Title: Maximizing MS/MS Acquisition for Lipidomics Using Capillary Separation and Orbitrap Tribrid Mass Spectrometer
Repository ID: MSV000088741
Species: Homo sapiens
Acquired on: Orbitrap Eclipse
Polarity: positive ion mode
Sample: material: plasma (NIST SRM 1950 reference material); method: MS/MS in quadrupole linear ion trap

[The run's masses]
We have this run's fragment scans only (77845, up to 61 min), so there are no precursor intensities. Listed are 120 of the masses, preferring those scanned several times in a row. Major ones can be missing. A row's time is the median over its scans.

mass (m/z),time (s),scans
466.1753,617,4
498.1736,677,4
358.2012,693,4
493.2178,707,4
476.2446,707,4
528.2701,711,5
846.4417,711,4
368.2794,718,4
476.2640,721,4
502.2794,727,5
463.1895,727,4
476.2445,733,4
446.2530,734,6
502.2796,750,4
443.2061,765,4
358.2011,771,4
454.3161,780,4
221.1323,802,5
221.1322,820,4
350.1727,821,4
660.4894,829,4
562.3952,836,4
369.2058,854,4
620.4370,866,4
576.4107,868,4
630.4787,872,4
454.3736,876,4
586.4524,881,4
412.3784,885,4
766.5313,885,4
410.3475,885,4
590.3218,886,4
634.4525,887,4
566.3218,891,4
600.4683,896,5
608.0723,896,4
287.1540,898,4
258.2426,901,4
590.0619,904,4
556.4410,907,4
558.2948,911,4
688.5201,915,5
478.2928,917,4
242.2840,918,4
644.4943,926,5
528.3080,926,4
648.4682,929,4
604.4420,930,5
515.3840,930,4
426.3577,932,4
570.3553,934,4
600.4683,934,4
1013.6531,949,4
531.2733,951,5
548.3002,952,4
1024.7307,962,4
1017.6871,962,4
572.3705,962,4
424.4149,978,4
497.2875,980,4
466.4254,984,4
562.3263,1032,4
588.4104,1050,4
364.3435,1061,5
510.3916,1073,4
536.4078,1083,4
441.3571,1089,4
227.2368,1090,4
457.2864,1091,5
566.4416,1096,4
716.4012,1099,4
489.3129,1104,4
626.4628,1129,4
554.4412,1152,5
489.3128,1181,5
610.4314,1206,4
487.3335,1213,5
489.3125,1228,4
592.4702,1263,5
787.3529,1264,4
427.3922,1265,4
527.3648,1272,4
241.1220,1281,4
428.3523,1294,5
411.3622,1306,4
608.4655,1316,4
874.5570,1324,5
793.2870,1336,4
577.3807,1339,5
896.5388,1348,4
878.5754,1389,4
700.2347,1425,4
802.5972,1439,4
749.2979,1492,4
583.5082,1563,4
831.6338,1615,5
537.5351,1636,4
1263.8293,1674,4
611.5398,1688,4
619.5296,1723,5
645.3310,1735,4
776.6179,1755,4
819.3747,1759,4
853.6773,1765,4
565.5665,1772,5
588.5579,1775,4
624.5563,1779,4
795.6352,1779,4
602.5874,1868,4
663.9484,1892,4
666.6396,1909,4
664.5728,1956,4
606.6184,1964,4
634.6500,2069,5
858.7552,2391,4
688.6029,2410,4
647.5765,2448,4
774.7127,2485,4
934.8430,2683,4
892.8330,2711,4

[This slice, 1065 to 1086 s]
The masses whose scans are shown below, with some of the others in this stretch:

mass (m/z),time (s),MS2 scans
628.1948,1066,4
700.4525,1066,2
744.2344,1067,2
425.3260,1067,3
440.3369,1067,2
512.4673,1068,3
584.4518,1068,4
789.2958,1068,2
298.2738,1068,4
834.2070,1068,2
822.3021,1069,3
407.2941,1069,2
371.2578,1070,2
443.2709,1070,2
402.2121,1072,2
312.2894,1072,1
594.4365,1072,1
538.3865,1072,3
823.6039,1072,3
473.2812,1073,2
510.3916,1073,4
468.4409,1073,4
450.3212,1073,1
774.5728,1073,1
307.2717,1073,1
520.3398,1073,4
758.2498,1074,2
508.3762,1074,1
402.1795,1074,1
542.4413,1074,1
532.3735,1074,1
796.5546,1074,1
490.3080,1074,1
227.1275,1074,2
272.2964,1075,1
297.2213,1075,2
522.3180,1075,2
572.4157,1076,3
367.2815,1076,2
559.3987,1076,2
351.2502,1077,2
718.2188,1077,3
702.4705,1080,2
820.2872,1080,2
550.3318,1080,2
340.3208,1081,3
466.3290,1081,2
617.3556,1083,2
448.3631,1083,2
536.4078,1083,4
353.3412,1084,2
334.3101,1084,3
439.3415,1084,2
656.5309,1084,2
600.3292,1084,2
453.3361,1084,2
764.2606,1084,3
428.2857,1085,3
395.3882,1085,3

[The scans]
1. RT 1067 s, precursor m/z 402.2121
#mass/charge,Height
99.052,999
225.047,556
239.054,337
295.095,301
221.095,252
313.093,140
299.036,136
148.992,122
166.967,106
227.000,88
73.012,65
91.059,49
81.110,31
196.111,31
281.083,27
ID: Likely siloxane background ion. A better scan would help confirm this. Estimated probability 0.93.

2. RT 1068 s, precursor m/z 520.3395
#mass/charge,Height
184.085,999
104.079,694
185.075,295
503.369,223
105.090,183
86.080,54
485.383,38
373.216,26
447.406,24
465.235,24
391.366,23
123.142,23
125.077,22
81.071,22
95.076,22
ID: Tentative composition C26H51NO7P+. Some main peaks are unassigned, so the spectrum may be mixed.

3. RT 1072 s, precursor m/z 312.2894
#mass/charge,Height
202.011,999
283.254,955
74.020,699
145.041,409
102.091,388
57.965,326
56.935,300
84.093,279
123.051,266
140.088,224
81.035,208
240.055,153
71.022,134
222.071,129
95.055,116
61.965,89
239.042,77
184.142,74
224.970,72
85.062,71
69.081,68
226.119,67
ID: Tentative composition C19H38NO2+. Some main peaks are unassigned, so the spectrum may be mixed.

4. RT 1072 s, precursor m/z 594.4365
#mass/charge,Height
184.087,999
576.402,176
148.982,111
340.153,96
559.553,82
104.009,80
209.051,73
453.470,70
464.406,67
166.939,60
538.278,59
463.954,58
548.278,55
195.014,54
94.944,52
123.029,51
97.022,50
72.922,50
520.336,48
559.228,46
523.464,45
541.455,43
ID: Tentative composition C34H60NO7+. Estimated probability 0.57.
Peak formulas, by exact mass: 576.402 C34H56O7+• | 184.087 C13H12O+• | 123.029 C3H7O5+

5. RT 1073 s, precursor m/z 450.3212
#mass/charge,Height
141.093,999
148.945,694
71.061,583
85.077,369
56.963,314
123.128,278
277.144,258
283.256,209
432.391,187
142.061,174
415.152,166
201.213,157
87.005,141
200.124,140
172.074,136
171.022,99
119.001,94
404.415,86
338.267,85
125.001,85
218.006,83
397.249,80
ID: Tentative composition C26H44NO5+.

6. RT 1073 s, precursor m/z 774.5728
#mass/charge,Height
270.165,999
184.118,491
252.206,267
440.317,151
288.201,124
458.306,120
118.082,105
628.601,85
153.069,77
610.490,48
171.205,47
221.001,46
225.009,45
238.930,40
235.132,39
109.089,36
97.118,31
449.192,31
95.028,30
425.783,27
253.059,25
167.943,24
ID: Tentative composition C42H80NO11+. This ion alone may not settle the call. Some main peaks are unassigned, so the spectrum may be mixed.

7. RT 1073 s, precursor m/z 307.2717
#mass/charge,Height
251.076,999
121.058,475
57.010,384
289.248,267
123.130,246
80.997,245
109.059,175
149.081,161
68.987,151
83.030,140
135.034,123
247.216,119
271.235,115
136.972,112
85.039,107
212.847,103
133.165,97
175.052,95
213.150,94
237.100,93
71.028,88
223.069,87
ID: Tentative composition C17H36N2NaO+. This ion alone may not settle the call. Some main peaks are unassigned, so the spectrum may be mixed.

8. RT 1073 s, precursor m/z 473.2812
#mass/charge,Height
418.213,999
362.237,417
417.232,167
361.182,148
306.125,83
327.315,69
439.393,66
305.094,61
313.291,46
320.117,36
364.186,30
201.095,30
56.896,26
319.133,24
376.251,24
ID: The ion is C28H42O4P+. A better scan would help confirm this. Some main peaks are unassigned, so the spectrum may be mixed.

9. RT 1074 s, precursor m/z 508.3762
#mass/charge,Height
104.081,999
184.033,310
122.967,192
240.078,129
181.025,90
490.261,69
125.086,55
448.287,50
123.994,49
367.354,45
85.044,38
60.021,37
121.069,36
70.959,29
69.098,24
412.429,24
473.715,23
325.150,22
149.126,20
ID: Tentative composition C26H55NO6P+.

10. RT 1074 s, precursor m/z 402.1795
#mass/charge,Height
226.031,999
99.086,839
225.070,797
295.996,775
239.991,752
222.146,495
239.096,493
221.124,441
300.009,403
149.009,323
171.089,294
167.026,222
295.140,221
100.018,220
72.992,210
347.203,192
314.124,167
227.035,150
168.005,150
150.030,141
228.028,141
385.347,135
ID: Unknown.

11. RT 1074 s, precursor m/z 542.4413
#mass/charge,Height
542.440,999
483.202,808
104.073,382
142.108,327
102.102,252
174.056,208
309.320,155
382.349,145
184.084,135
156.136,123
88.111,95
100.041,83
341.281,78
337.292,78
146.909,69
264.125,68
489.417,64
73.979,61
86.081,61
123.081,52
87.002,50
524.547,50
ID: No annotation.

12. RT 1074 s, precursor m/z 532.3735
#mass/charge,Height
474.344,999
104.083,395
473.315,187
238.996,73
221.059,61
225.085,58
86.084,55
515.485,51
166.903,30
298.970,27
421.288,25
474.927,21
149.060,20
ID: Ion C26H56NNaO6P+, likely [M+Na]+ of C26H56NO6P; structure open. A better scan would help confirm this. Estimated probability 0.75.

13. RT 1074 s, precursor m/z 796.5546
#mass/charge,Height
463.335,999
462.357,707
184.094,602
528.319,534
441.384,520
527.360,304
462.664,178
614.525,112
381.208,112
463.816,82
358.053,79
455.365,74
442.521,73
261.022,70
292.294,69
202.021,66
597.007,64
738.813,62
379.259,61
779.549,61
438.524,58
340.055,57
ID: The ion is C42H79NNaO11+. A better scan would help confirm this.

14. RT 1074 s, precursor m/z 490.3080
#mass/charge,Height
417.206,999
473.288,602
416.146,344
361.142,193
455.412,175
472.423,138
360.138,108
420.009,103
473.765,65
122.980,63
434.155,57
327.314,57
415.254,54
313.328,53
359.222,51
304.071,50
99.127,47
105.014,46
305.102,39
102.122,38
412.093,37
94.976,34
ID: Tentative composition C28H45NO4P+. This ion alone may not settle the call.

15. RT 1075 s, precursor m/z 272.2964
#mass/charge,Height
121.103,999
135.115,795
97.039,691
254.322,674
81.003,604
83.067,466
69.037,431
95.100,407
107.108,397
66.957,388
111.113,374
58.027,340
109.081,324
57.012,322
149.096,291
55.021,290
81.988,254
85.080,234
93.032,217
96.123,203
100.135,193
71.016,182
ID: Not annotated.

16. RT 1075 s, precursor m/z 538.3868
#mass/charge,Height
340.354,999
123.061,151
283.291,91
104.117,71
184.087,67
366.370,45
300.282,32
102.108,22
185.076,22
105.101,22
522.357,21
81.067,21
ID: Tentative composition C27H57NO7P+. A better scan would help confirm this.

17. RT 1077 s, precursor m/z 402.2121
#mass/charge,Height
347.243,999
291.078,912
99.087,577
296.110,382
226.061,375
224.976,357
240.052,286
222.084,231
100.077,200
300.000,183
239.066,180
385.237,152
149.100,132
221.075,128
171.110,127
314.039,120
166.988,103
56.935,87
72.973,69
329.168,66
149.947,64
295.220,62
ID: Likely siloxane background ion. A better scan would help confirm this. Estimated probability 0.93.

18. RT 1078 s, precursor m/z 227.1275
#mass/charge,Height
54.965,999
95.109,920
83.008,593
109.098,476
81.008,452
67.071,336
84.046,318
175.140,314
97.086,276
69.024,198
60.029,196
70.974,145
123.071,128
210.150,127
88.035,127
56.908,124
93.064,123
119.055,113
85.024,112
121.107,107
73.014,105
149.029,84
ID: The ion is C12H19O4+. A better scan would help confirm this. Some main peaks are unassigned, so the spectrum may be mixed.

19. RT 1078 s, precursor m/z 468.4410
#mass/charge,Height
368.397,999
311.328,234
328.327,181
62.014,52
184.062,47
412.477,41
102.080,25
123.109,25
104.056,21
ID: The ion is C29H58NO3+. A better scan would help confirm this.

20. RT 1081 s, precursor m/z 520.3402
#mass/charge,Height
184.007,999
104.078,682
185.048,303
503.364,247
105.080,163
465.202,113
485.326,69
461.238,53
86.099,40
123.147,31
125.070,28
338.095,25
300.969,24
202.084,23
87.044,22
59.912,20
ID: Tentative composition C26H51NO7P+.

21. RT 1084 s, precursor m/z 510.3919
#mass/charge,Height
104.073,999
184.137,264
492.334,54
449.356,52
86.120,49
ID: Appears at about the same time as scan 12, and the two masses fit one molecule, C26H56NO6P, as [M+Na]+ there and [M+H]+ here. That would make the ion C26H57NO6P+.

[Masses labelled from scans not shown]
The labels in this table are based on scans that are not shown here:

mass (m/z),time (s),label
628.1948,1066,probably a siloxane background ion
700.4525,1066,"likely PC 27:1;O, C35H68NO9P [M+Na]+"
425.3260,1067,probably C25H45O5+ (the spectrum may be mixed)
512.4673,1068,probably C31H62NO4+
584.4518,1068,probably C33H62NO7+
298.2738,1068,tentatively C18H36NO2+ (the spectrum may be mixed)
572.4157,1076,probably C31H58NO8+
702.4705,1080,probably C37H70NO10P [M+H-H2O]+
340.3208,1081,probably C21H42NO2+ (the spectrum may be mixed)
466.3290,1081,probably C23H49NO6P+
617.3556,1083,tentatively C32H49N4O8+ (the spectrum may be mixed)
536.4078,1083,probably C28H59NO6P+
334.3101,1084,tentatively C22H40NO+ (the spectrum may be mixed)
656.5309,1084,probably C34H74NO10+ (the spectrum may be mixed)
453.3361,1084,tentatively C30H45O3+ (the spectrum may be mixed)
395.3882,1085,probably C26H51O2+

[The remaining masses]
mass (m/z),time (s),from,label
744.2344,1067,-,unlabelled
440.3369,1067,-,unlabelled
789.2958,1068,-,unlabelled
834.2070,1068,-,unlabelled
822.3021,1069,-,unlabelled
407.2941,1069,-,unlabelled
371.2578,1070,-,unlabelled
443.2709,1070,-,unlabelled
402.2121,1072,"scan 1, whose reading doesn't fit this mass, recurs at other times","unlabelled (perhaps background, or a peak's tail)"
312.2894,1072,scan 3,tentatively C19H38NO2+ (the spectrum may be mixed)
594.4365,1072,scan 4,tentatively C34H60NO7+
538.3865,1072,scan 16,tentatively C27H57NO7P+
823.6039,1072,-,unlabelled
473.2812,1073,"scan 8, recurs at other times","probably C28H42O4P+ (the spectrum may be mixed) (perhaps background, or a peak's tail)"
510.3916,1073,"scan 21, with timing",probably [M+H]+ of the molecule that gives 532.3735 (C26H56NO6P)
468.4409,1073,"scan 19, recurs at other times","probably C29H58NO3+ (perhaps background, or a peak's tail)"
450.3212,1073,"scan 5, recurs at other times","tentatively C26H44NO5+ (perhaps background, or a peak's tail)"
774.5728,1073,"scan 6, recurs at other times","tentatively C42H80NO11+ (the spectrum may be mixed) (perhaps background, or a peak's tail)"
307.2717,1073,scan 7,tentatively C17H36N2NaO+ (the spectrum may be mixed)
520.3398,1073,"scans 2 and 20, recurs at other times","tentatively C26H51NO7P+ (the spectrum may be mixed) (perhaps background, or a peak's tail)"
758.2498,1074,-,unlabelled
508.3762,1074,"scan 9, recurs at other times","tentatively C26H55NO6P+ (perhaps background, or a peak's tail)"
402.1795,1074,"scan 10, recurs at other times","unlabelled (perhaps background, or a peak's tail)"
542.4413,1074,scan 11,unlabelled
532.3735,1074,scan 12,probably C26H56NO6P [M+Na]+
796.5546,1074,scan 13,probably C42H79NNaO11+
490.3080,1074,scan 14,tentatively C28H45NO4P+
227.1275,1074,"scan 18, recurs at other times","probably C12H19O4+ (the spectrum may be mixed) (perhaps background, or a peak's tail)"
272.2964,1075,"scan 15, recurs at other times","unlabelled (perhaps background, or a peak's tail)"
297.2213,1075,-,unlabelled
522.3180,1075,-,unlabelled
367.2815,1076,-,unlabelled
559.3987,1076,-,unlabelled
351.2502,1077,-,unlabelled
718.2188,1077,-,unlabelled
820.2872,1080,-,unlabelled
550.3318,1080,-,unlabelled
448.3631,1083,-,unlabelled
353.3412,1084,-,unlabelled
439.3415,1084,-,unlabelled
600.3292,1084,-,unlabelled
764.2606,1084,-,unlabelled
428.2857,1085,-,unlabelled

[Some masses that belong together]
- At 1074 s, 2 masses probably come from one molecule, C26H56NO6P: 532.3735 [M+Na]+ and 510.3916 [M+H]+.